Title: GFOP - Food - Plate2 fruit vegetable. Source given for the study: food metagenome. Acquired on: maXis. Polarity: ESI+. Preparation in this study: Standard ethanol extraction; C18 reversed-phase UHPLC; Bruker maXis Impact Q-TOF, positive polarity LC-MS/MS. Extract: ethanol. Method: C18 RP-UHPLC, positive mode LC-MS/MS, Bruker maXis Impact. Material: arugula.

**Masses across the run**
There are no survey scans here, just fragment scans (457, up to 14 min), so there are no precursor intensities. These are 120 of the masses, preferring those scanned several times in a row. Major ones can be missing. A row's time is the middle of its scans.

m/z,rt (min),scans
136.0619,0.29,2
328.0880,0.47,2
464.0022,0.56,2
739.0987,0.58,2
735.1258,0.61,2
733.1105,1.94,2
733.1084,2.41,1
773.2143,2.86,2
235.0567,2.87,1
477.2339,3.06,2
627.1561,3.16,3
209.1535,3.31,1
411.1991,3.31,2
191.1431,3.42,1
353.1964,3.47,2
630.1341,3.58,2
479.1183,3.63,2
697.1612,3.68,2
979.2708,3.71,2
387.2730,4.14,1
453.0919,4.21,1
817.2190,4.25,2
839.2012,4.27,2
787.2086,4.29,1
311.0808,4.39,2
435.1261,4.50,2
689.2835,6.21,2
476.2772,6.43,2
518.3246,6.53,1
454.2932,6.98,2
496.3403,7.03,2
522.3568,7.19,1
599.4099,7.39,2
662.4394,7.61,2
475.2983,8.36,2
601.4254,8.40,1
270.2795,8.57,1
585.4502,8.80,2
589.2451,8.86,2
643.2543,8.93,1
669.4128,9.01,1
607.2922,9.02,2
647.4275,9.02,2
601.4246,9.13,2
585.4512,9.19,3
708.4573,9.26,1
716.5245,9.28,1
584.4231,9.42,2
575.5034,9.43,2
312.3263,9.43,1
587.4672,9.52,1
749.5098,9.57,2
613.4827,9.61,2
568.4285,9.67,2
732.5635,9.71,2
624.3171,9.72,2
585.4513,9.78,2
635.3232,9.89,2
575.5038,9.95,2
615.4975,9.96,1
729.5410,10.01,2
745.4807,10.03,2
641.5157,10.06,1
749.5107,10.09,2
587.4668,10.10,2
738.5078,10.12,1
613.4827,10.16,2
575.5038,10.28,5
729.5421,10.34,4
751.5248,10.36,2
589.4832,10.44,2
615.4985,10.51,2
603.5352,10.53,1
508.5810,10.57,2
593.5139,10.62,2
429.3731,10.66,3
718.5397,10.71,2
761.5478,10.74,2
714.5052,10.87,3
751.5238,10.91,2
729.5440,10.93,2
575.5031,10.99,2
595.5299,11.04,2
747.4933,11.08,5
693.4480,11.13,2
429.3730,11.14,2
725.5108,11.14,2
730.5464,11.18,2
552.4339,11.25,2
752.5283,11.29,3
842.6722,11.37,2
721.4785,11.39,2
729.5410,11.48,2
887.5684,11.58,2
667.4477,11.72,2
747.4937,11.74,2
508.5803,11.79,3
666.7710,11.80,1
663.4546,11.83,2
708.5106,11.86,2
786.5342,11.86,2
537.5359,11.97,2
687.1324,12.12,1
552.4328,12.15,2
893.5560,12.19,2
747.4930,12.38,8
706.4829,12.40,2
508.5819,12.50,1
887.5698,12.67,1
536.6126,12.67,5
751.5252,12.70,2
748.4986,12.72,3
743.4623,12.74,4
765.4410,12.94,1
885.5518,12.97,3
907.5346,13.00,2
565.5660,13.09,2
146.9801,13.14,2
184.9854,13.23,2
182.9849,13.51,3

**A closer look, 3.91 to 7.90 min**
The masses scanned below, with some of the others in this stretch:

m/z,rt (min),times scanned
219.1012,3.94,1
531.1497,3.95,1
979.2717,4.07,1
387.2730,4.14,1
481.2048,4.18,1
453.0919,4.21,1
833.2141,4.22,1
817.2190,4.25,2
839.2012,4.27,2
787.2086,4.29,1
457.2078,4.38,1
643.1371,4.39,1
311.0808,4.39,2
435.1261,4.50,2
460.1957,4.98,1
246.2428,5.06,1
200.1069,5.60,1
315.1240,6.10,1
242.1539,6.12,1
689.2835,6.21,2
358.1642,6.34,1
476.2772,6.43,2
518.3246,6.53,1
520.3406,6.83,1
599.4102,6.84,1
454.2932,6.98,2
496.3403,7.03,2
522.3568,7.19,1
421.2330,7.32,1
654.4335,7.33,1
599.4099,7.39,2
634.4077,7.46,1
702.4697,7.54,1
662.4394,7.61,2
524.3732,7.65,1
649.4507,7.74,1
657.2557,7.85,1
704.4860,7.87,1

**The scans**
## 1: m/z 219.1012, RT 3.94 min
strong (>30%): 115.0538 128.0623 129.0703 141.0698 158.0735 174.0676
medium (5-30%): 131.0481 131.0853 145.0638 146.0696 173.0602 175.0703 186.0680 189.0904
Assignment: Composition C13H15O3+; not identified further. Estimated probability 1.00.
Peak assignments: 115.0538: C9H7+ (loss of C4H8O3); 128.0623: C10H8+•; 129.0703: C10H9+ (loss of C3H6O3); 131.0853: C10H11+ (loss of C3H4O3); 141.0698: C11H9+ (loss of C2H6O3); 158.0735: C11H10O+•; 173.0602: C11H9O2+ (loss of C2H6O); 174.0676: C11H10O2+•; 186.0680: C12H10O2+•; 189.0904: C12H13O2+ (loss of CH2O)

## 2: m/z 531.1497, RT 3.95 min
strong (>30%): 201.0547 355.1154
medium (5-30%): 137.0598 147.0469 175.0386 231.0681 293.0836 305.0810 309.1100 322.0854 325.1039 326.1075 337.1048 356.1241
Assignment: Composition C26H27O12+; not identified further. Estimated probability 0.97.
Peak assignments: 137.0598: C8H9O2+; 175.0386: C10H7O3+; 201.0547: C12H9O3+; 305.0810: C19H13O4+

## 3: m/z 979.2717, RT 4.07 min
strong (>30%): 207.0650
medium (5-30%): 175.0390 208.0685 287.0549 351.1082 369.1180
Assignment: [M+H]+ of C44H50O25; a weak lead is COc1cc(C=CC(=O)OC2C(OC3C(Oc4c(-c5ccc(O)cc5)oc5cc(OC6OC(CO)C(O)C(O)C6O)cc(O)c5c4=O)OC(CO)C(O)C3O)OC(CO)C(O)C2O)cc(OC)c1O or something close to it. Estimated probability 0.53. Class: Flavonoids.
Ranked candidates for C44H50O25 [M+H]+: COc1cc(C=CC(=O)OC2C(OC3C(Oc4c(-c5ccc(O)cc5)oc5cc(OC6OC(CO)C(O)C(O)C6O)cc(O)c5c4=O)OC(CO)C(O)C3O)OC(CO)C(O)C2O)cc(OC)c1O, p=0.11; COc1cc(C=CC(=O)OC2C(Oc3c(-c4ccc(O)cc4)oc4cc(OC5OC(CO)C(O)C(O)C5OC5OC(CO)C(O)C(O)C5O)cc(O)c4c3=O)OC(CO)C(O)C2O)cc(OC)c1O, p=0.10; COc1cc(C=CC(=O)OCC2OC(OC3C(Oc4c(-c5ccc(O)cc5)oc5cc(OC6OC(CO)C(O)C(O)C6O)cc(O)c5c4=O)OC(CO)C(O)C3O)C(O)C(O)C2O)cc(OC)c1O, p=0.04; not listed, p=0.75
Peak assignments: 175.0390: C10H7O3+; 207.0650: C11H11O4+; 287.0549: C15H11O6+; 351.1082: C17H19O8+; 369.1180: C17H21O9+

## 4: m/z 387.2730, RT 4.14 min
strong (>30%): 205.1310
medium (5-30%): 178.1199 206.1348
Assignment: Composition C20H36N4NaO2+; not identified further. Estimated probability 0.98.
Peak assignments: 178.1199: C9H17NNaO+; 205.1310: C10H18N2NaO+ (loss of C10H18N2O)

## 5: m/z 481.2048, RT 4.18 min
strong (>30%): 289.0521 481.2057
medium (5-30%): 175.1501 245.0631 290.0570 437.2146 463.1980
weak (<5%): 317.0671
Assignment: Likely formula C22H34O10 ([M+Na]+, ion C22H34NaO10+). Estimated probability 0.96.
Peak assignments: 245.0631: C8H14NaO7+; 289.0521: C9H14NaO9+ (loss of C13H20O); 437.2146: C21H34NaO8+ (loss of CO2); 481.2057: C22H34NaO10+ precursor

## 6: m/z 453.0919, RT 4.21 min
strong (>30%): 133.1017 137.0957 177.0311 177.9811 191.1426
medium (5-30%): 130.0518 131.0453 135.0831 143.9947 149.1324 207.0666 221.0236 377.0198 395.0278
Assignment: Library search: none. Formula: undetermined. By mass alone: 149.1324 C11H17+, 133.1017 C10H13+.

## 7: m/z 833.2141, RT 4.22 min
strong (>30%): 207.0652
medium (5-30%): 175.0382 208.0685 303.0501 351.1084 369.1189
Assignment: [M+H]+ of C38H40O21; a weak lead is Quercetin 3-(6'''-sinapylglucosyl)(1->2)-galactoside, COc1cc(C=CC(=O)OCC2OC(OC3C(Oc4c(-c5ccc(O)c(O)c5)oc5cc(O)cc(O)c5c4=O)OC(CO)C(O)C3O)C(O)C(O)C2O)cc(OC)c1O or something close to it. Estimated probability 0.53. Class: Flavonoids.
Ranked candidates for C38H40O21 [M+H]+: Quercetin 3-(6'''-sinapylglucosyl)(1->2)-galactoside, COc1cc(C=CC(=O)OCC2OC(OC3C(Oc4c(-c5ccc(O)c(O)c5)oc5cc(O)cc(O)c5c4=O)OC(CO)C(O)C3O)C(O)C(O)C2O)cc(OC)c1O, p=0.22; COc1cc(C=CC(=O)OC2C(OC3C(Oc4c(-c5ccc(O)c(O)c5)oc5cc(O)cc(O)c5c4=O)OC(CO)C(O)C3O)OC(CO)C(O)C2O)cc(OC)c1O (in silico), p=0.04; COc1cc(C=CC(=O)OCC2OC(Oc3c(-c4ccc(O)c(O)c4)oc4cc(O)cc(O)c4c3=O)C(OC3OC(CO)C(O)C(O)C3O)C(O)C2O)cc(OC)c1O (in silico), p=0.04; not listed, p=0.70
Peak assignments: 175.0382: C10H7O3+; 207.0652: C11H11O4+; 303.0501: C15H11O7+; 351.1084: C17H19O8+; 369.1189: C17H21O9+

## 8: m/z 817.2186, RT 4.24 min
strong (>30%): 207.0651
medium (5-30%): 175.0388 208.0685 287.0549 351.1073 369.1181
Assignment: Likely formula C38H40O20 ([M+H]+, ion C38H41O20+). Estimated probability 0.99.
Ranked candidates for C38H40O20 [M+H]+: COc1cc(C=CC(=O)OC2C(OC3C(Oc4c(-c5ccc(O)cc5)oc5cc(O)cc(O)c5c4=O)OC(CO)C(O)C3O)OC(CO)C(O)C2O)cc(OC)c1O, p=0.24; COc1cc(C=CC(=O)OCC2OC(Oc3c(-c4ccc(O)cc4)oc4cc(OC5OC(CO)C(O)C(O)C5O)cc(O)c4c3=O)C(O)C(O)C2O)cc(OC)c1O, p=0.11; COc1cc(C=CC(=O)OC2C(Oc3c(-c4ccc(OC5OC(CO)C(O)C(O)C5O)cc4)oc4cc(O)cc(O)c4c3=O)OC(CO)C(O)C2O)cc(OC)c1O, p=0.06; COc1cc(C=CC(=O)OC2C(OC3C(CO)OC(Oc4c(-c5ccc(O)cc5)oc5cc(O)cc(O)c5c4=O)C(O)C3O)OC(CO)C(O)C2O)cc(OC)c1O, p=0.05; not listed, p=0.54
Peak assignments: 175.0388: C10H7O3+; 207.0651: C11H11O4+; 287.0549: C15H11O6+; 351.1073: C17H19O8+; 369.1181: C17H21O9+

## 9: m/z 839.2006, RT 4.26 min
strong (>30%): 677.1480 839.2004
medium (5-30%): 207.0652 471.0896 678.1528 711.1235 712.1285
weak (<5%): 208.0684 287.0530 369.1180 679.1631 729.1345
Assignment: Appears at about the same time as scan 8, and together they fit one molecule, C38H40O20, as [M+H]+ there and [M+Na]+ here. The ion is then C38H40NaO20+.
Ranked candidates for C38H40O20 [M+Na]+: COc1cc(C=CC(=O)OCC2OC(Oc3ccc(-c4oc5cc(O)cc(O)c5c(=O)c4OC4OC(CO)C(O)C(O)C4O)cc3)C(O)C(O)C2O)cc(OC)c1O, p=0.11; COc1cc(C=CC(=O)OCC2OC(Oc3cc(O)c4c(=O)c(OC5OC(CO)C(O)C(O)C5O)c(-c5ccc(O)cc5)oc4c3)C(O)C(O)C2O)cc(OC)c1O, p=0.09; COc1cc(C=CC(=O)OCC2OC(Oc3c(-c4ccc(O)cc4)oc4cc(OC5OC(CO)C(O)C(O)C5O)cc(O)c4c3=O)C(O)C(O)C2O)cc(OC)c1O, p=0.04; not listed, p=0.76
Peak assignments: 207.0652: C11H11O4+; 287.0530: C13H12NaO6+; 369.1180: C17H21O9+; 471.0896: C21H20NaO11+; 677.1480: C32H30NaO15+ (loss of C6H10O5); 679.1631: C32H32NaO15+ (loss of C6H8O5); 839.2004: C38H40NaO20+ precursor

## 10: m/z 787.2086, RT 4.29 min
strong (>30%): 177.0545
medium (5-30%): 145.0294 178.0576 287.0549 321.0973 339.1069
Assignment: Likely formula C37H38O19 ([M+H]+, ion C37H39O19+). Estimated probability 0.95. Class: Flavonoids.
Ranked candidates for C37H38O19 [M+H]+: COc1cc(C=CC(=O)OCC2OC(OC3C(Oc4c(-c5ccc(O)cc5)oc5cc(O)cc(O)c5c4=O)OC(CO)C(O)C3O)C(O)C(O)C2O)ccc1O, p=0.09; COc1cc(C=CC(=O)OCC2OC(Oc3c(-c4ccc(O)cc4)oc4cc(OC5OC(CO)C(O)C(O)C5O)cc(O)c4c3=O)C(O)C(O)C2O)ccc1O, p=0.05; COc1cc(C=CC(=O)OC2C(Oc3cc(O)c4c(=O)c(OC5OC(CO)C(O)C(O)C5O)c(-c5ccc(O)cc5)oc4c3)OC(CO)C(O)C2O)ccc1O, p=0.05; Allivictoside F, COc1cc(C=CC(=O)OC2C(Oc3c(-c4ccc(O)cc4)oc4cc(OC5OC(CO)C(O)C(O)C5O)cc(O)c4c3=O)OC(CO)C(O)C2O)ccc1O, p=0.04; not listed, p=0.77
Peak assignments: 145.0294: C9H5O2+; 177.0545: C10H9O3+; 287.0549: C15H11O6+; 321.0973: C16H17O7+; 339.1069: C16H19O8+

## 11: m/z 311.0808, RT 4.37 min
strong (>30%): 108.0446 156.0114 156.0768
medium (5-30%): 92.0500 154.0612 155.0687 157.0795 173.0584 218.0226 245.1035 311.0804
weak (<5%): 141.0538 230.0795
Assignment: [M+H]+ of C12H14N4O4S, probably Sulfadimethoxine, COc1cc(NS(=O)(=O)c2ccc(N)cc2)nc(OC)n1. Estimated probability 0.79.
Ranked candidates for C12H14N4O4S [M+H]+: Sulfadimethoxine, COc1cc(NS(=O)(=O)c2ccc(N)cc2)nc(OC)n1, p=0.79; sulphamoprine, COc1cc(OC)nc(NS(=O)(=O)c2ccc(N)cc2)n1, p=0.09; Sulfadoxine, COc1ncnc(NS(=O)(=O)c2ccc(N)cc2)c1OC, p=0.05; not listed, p=0.07
Peak assignments: 92.0500: C6H6N+ (*c1ccc(N)cc1); 108.0446: C6H6NO+; 141.0538: C7H9O3+ (loss of C5H6N4OS); 154.0612: C6H8N3O2+ (*Nc1cc(OC)nc(OC)n1); 156.0114: C6H6NO2S+ (*S(=O)(=O)c1ccc(N)cc1); 156.0768: C6H10N3O2+ (*Nc1cc(OC)nc(OC)n1); 218.0226: C6H8N3O4S+ (*S(=O)(=O)Nc1cc(OC)nc(OC)n1); 245.1035: C12H13N4O2+ (loss of H2O2S); 311.0804: C12H15N4O4S+ precursor

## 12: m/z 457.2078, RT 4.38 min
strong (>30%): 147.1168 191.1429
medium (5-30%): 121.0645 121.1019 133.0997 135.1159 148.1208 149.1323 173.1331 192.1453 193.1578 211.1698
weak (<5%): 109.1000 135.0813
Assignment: Composition C22H33O10+; not identified further. Estimated probability 0.94.
Peak assignments: 121.0645: C8H9O+; 121.1019: C9H13+; 135.0813: C9H11O+; 135.1159: C10H15+; 147.1168: C11H15+; 149.1323: C11H17+; 173.1331: C13H17+; 191.1429: C13H19O+; 193.1578: C13H21O+; 211.1698: C13H23O2+

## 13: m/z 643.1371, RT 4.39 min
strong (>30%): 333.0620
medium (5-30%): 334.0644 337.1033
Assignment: Comes out with scan 11, and the two masses fit one molecule, C12H14N4O4S, as [M+H]+ there and [2M+Na]+ here. That would make the ion C24H28N8NaO8S2+.

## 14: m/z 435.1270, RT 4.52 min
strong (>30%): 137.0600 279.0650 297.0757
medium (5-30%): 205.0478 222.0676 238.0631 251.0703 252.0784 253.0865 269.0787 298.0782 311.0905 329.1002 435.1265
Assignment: Likely formula C19H24O10 ([M+Na]+, ion C19H24NaO10+). This scan alone may not settle the call. Estimated probability 0.91.
Ranked candidates for C19H24O10 [M+Na]+: C=CCc1ccc(OC2OC(COC(=O)CC(=O)O)C(O)C(O)C2O)c(OC)c1, p=0.40; not listed, p=0.60
Peak assignments: 137.0600: C8H9O2+; 205.0478: C9H10NaO4+; 222.0676: C15H10O2+•; 238.0631: C15H10O3+•; 251.0703: C16H11O3+; 253.0865: C16H13O3+; 269.0787: C14H14NaO4+ (loss of C5H10O6); 279.0650: C17H11O4+; 297.0757: C17H13O5+; 311.0905: C18H15O5+; 329.1002: C16H18NaO6+ (loss of C3H6O4); 435.1265: C19H24NaO10+ precursor

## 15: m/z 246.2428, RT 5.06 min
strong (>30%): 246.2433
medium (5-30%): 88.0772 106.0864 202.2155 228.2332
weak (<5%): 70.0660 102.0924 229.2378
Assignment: Likely formula C14H31NO2 ([M+H]+, ion C14H32NO2+). This scan alone may not settle the call. Estimated probability 0.84.
Ranked candidates: 2-[decyl(2-hydroxyethyl)amino]ethanol, CCCCCCCCCCN(CCO)CCO as [M+H]+, p=0.27; Myristic acid, CCCCCCCCCCCCCC(=O)O as [M+NH4]+, p=0.04; not listed, p=0.69
Peak assignments: 70.0660: C4H8N+; 106.0864: C4H12NO2+ (loss of C10H20); 228.2332: C14H30NO+ (loss of H2O); 246.2433: C14H32NO2+ precursor

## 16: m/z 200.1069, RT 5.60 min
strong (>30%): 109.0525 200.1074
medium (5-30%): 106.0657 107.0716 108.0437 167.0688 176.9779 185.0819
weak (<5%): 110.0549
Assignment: [M+H]+ of C13H13NO; a weak lead is 3-(4-methylanilino)phenol, Cc1ccc(Nc2cccc(O)c2)cc1 or something close to it. Estimated probability 0.51. Class: Benzene and substituted derivatives.
Peak assignments: 106.0657: C7H8N+ (loss of C6H6O); 108.0437: C6H6NO+ (loss of C7H8); 109.0525: C6H7NO+•; 200.1074: C13H14NO+ precursor

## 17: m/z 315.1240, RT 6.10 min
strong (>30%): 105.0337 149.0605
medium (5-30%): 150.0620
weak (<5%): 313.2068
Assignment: Likely Diethylene glycol dibenzoate, O=C(OCCOCCOC(=O)c1ccccc1)c1ccccc1 or a close isomer (C18H18O5, [M+H]+). Estimated probability 0.89.
Ranked candidates for C18H18O5 [M+H]+: Diethylene glycol dibenzoate, O=C(OCCOCCOC(=O)c1ccccc1)c1ccccc1, p=0.42; not listed, p=0.58
Peak assignments: 105.0337: C7H5O+; 149.0605: C9H9O2+ (loss of C9H10O3)

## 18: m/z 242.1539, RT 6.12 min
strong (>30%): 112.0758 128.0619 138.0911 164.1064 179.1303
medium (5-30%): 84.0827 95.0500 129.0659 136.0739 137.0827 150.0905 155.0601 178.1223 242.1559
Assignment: Composition C16H20NO+; not identified further. Estimated probability 0.98.
Peak assignments: 95.0500: C6H7O+ (loss of C10H13N); 112.0758: C6H10NO+ (loss of C10H10); 128.0619: C10H8+•; 138.0911: C8H12NO+ (loss of C8H8); 150.0905: C9H12NO+ (loss of C7H8); 164.1064: C10H14NO+ (loss of C6H6); 178.1223: C11H16NO+ (loss of C5H4); 179.1303: C11H17NO+•; 242.1559: C16H20NO+ precursor

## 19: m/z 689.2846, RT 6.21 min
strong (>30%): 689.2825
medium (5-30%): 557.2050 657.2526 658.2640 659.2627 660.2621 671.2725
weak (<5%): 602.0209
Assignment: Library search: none. Formula candidates: C39H42N2NaO8+, score 0.16. Precursor loses H2O to 671.2725.

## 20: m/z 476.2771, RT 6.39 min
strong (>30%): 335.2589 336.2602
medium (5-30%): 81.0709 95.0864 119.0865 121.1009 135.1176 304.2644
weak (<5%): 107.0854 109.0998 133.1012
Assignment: LPE 18:3, C23H42NO7P, [M+H]+; lysophosphatidylethanolamine by its class-specific fragments.
Peak assignments: 95.0864: C7H11+; 107.0854: C8H11+; 119.0865: C9H11+; 121.1009: C9H13+; 133.1012: C10H13+; 135.1176: C10H15+; 304.2644: C20H34NO+ (loss of C3H9O6P); 335.2589: C21H35O3+ (loss of C2H8NO4P)

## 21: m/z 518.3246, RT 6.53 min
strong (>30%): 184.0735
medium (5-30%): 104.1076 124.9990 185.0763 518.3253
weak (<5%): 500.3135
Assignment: LPC 18:3, C26H48NO7P, [M+H]+; lysophosphatidylcholine by its class-specific fragments.
Peak assignments: 104.1076: C5H14NO+; 124.9990: C2H6O4P+; 184.0735: C5H15NO4P+; 500.3135: C26H47NO6P+ (loss of H2O); 518.3253: C26H49NO7P+ precursor

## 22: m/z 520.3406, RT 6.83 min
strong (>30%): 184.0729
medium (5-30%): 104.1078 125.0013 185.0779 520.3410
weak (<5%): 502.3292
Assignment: Fragments are those of a lysophosphatidylcholine. Mass fits LPC 18:2, C26H50NO7P, as [M+H]+.
Peak assignments: 104.1078: C5H14NO+; 184.0729: C5H15NO4P+; 502.3292: C26H49NO6P+ (loss of H2O); 520.3410: C26H51NO7P+ precursor

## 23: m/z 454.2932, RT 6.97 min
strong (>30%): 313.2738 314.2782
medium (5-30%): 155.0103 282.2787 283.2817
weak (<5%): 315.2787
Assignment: lysophosphatidylethanolamine; LPE 16:0; C21H44NO7P; [M+H]+.
Peak assignments: 155.0103: C3H8O5P+; 282.2787: C18H36NO+ (loss of C3H9O6P); 313.2738: C19H37O3+ (loss of C2H8NO4P)

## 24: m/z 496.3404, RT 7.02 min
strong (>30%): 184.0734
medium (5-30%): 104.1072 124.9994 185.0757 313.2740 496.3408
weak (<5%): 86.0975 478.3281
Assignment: LPC 16:0, C24H50NO7P, [M+H]+; lysophosphatidylcholine by its class-specific fragments.
Peak assignments: 104.1072: C5H14NO+; 124.9994: C2H6O4P+; 184.0734: C5H15NO4P+; 313.2740: C19H37O3+ (loss of C5H14NO4P); 478.3281: C24H49NO6P+ (loss of H2O); 496.3408: C24H51NO7P+ precursor

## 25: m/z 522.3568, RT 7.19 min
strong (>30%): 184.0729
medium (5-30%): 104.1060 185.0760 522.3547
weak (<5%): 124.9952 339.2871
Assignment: LPC 18:1, C26H52NO7P, [M+H]+; lysophosphatidylcholine by its class-specific fragments.
Peak assignments: 184.0729: C5H15NO4P+; 522.3547: C26H53NO7P+ precursor

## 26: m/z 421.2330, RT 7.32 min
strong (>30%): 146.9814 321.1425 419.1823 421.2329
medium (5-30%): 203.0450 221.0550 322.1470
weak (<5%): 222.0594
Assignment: Likely formula C18H39O7P ([M+Na]+, ion C18H39NaO7P+).

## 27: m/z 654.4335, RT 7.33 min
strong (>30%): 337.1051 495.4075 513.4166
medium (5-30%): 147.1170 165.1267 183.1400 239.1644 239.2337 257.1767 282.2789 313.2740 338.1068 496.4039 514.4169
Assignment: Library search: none. Formula: undetermined. By mass alone: 147.1170 C11H15+.

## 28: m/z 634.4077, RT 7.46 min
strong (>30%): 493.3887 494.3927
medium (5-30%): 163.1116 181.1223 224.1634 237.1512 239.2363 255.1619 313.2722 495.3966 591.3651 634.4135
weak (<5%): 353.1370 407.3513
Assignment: Composition C32H61NO9P+; not identified further. Estimated probability 1.00.
Peak assignments: 163.1116: C11H15O+; 181.1223: C11H17O2+; 239.2363: C16H31O+; 353.1370: C14H26O8P+; 407.3513: C26H47O3+; 493.3887: C30H53O5+ (loss of C2H8NO4P); 591.3651: C30H56O9P+ (loss of C2H5N); 634.4135: C32H61NO9P+ precursor

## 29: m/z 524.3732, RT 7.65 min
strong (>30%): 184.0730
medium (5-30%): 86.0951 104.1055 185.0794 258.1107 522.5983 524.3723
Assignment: Composition C26H55NO7P+; not identified further. Estimated probability 0.95. Class: Glycerophospholipids. This scan alone may not settle the call.
Peak assignments: 184.0730: C5H15NO4P+; 258.1107: C8H21NO6P+; 524.3723: C26H55NO7P+ precursor

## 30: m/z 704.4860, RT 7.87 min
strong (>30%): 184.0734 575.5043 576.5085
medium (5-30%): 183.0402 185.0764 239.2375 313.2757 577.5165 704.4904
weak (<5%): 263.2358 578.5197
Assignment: Ion formula probably C37H71NO9P+. Estimated probability 0.76. Class: Glycerophospholipids.
Peak assignments: 184.0734: C5H15NO4P+; 239.2375: C16H31O+; 704.4904: C37H71NO9P+ precursor

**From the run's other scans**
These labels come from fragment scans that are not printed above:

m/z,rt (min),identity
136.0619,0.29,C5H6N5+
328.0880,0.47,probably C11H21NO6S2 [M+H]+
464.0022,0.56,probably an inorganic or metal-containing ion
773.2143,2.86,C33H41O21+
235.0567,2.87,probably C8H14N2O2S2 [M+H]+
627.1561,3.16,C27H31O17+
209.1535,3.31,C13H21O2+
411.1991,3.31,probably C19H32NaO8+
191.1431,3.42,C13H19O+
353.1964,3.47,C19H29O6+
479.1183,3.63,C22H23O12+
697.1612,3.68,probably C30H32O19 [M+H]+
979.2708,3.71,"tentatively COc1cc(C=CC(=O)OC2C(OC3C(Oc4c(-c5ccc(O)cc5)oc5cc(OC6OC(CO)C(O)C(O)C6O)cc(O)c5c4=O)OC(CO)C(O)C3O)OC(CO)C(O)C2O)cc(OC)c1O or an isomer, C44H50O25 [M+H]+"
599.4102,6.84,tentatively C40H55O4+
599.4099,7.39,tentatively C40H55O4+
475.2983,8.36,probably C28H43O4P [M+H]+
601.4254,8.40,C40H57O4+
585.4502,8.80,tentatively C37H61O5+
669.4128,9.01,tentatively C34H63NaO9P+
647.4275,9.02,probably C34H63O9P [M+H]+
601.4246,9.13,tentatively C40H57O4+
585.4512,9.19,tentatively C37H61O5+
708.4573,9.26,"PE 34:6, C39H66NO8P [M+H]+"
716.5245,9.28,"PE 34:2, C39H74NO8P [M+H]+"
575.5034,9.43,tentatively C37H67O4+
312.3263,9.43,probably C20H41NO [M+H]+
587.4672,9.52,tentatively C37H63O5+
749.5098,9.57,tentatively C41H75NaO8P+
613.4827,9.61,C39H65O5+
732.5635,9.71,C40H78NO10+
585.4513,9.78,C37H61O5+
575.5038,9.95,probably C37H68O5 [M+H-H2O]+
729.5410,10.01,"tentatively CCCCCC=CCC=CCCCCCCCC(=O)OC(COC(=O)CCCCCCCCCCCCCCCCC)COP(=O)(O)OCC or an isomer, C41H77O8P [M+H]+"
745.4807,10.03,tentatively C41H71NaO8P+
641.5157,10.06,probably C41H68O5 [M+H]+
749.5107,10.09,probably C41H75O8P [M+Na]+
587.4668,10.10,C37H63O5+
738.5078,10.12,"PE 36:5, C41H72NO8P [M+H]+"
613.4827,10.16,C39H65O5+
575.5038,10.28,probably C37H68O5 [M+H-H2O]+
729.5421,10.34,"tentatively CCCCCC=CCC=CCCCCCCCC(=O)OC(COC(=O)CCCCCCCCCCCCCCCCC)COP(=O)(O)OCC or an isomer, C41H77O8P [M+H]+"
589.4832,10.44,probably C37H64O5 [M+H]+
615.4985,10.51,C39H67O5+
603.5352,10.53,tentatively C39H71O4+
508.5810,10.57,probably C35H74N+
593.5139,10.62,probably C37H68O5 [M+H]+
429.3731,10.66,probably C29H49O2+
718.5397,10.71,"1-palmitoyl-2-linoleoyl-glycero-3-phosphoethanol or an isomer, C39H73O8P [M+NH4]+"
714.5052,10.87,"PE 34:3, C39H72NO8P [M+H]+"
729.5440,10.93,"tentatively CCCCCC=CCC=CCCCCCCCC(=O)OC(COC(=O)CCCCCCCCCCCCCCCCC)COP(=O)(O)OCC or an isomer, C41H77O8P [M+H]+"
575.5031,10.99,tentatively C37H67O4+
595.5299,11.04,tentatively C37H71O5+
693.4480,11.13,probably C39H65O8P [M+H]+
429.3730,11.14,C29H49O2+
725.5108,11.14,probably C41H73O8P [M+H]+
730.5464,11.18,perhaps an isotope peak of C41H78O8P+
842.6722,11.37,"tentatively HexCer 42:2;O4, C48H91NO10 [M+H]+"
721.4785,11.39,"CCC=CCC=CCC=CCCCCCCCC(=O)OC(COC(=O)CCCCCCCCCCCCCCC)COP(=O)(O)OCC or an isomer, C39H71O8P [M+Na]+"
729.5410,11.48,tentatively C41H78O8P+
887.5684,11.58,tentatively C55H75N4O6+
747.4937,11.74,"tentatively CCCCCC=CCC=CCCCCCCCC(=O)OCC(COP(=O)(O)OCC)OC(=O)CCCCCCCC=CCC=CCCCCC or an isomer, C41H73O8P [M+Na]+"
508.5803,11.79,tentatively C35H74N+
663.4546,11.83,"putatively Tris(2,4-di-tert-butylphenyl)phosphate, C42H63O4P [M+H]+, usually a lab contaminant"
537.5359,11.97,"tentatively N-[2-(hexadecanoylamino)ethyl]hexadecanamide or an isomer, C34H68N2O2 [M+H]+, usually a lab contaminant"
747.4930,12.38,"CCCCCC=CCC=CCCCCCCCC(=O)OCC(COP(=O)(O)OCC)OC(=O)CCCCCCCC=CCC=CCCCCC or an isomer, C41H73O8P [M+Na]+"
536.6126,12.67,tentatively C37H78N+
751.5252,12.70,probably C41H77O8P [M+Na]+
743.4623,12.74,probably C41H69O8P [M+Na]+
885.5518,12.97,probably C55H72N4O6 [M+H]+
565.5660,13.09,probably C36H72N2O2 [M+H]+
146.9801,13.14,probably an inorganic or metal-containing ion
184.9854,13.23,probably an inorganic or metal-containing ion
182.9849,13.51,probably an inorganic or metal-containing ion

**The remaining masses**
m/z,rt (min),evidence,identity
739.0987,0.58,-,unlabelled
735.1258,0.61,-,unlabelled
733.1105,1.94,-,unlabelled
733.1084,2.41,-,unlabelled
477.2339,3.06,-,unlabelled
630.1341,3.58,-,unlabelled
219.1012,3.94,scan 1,C13H15O3+
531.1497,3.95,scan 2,C26H27O12+
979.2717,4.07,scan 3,"tentatively COc1cc(C=CC(=O)OC2C(OC3C(Oc4c(-c5ccc(O)cc5)oc5cc(OC6OC(CO)C(O)C(O)C6O)cc(O)c5c4=O)OC(CO)C(O)C3O)OC(CO)C(O)C2O)cc(OC)c1O or an isomer, C44H50O25 [M+H]+"
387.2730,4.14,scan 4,C20H36N4NaO2+
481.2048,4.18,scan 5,probably C22H34O10 [M+Na]+
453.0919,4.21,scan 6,unlabelled
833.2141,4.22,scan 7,"tentatively Quercetin 3-(6'''-sinapylglucosyl)(1->2)-galactoside or an isomer, C38H40O21 [M+H]+"
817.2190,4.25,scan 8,probably C38H40O20 [M+H]+
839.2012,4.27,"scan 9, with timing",probably [M+Na]+ of the molecule that gives 817.2190 (C38H40O20)
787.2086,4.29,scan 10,probably C37H38O19 [M+H]+
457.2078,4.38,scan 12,C22H33O10+
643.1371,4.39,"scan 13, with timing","probably [2M+Na]+ of the molecule that gives 311.0808 (likely Sulfadimethoxine), often an added standard"
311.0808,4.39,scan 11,"likely Sulfadimethoxine, C12H14N4O4S [M+H]+, often an added standard"
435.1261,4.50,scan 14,probably C19H24O10 [M+Na]+
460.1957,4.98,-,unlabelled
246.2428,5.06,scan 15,probably C14H31NO2 [M+H]+
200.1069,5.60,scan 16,"tentatively 3-(4-methylanilino)phenol or an isomer, C13H13NO [M+H]+"
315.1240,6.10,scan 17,"likely Diethylene glycol dibenzoate or an isomer, C18H18O5 [M+H]+, usually a lab contaminant"
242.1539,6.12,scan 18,C16H20NO+
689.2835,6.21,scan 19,unlabelled
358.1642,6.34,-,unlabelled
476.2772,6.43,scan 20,"LPE 18:3, C23H42NO7P [M+H]+"
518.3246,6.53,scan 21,"LPC 18:3, C26H48NO7P [M+H]+"
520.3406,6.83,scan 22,"LPC 18:2, C26H50NO7P [M+H]+"
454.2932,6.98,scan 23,"LPE 16:0, C21H44NO7P [M+H]+"
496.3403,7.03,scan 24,"LPC 16:0, C24H50NO7P [M+H]+"
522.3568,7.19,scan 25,"LPC 18:1, C26H52NO7P [M+H]+"
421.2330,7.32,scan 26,probably C18H39O7P [M+Na]+
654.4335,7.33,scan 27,unlabelled
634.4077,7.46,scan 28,C32H61NO9P+
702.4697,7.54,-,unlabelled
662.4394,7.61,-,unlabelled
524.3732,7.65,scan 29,probably C26H55NO7P+
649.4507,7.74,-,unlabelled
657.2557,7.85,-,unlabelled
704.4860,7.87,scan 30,tentatively C37H71NO9P+
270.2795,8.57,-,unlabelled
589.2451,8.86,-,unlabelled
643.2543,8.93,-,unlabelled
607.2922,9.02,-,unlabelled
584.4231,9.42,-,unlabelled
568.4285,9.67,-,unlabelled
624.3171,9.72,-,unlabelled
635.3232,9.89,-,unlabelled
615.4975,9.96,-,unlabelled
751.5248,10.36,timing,probably [M+Na]+ of the molecule that gives 729.5421 (C41H77O8P)
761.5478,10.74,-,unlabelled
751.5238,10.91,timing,probably [M+Na]+ of the molecule that gives 729.5440 (C41H77O8P)
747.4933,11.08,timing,probably [M+Na]+ of the molecule that gives 725.5108 (C41H73O8P)
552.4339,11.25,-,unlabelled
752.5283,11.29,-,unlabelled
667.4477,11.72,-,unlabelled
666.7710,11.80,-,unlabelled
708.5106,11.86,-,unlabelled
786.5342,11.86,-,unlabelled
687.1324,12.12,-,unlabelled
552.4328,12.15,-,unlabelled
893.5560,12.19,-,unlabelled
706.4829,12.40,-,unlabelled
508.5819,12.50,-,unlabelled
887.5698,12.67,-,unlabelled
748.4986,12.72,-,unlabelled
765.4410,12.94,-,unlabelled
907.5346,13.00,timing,probably [M+Na]+ of the molecule that gives 885.5518 (C55H72N4O6)

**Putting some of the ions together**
- At 4.25 min, 2 masses probably come from one molecule, C38H40O20: 817.2190 [M+H]+ and 839.2012 [M+Na]+.
- At 4.39 min, 2 masses probably come from one molecule, likely Sulfadimethoxine (C12H14N4O4S), often an added standard: 311.0808 [M+H]+ and 643.1371 [2M+Na]+.
- At 10.34 min, 2 masses probably come from one molecule, tentatively CCCCCC=CCC=CCCCCCCCC(=O)OC(COC(=O)CCCCCCCCCCCCCCCCC)COP(=O)(O)OCC or an isomer (C41H77O8P): 729.5421 [M+H]+ and 751.5248 [M+Na]+.
- At 10.93 min, 2 masses probably come from one molecule, tentatively CCCCCC=CCC=CCCCCCCCC(=O)OC(COC(=O)CCCCCCCCCCCCCCCCC)COP(=O)(O)OCC or an isomer (C41H77O8P): 729.5440 [M+H]+ and 751.5238 [M+Na]+.
- At 11.14 min, 2 masses probably come from one molecule, C41H73O8P: 725.5108 [M+H]+ and 747.4933 [M+Na]+.
- At 12.97 min, 2 masses probably come from one molecule, C55H72N4O6: 885.5518 [M+H]+ and 907.5346 [M+Na]+.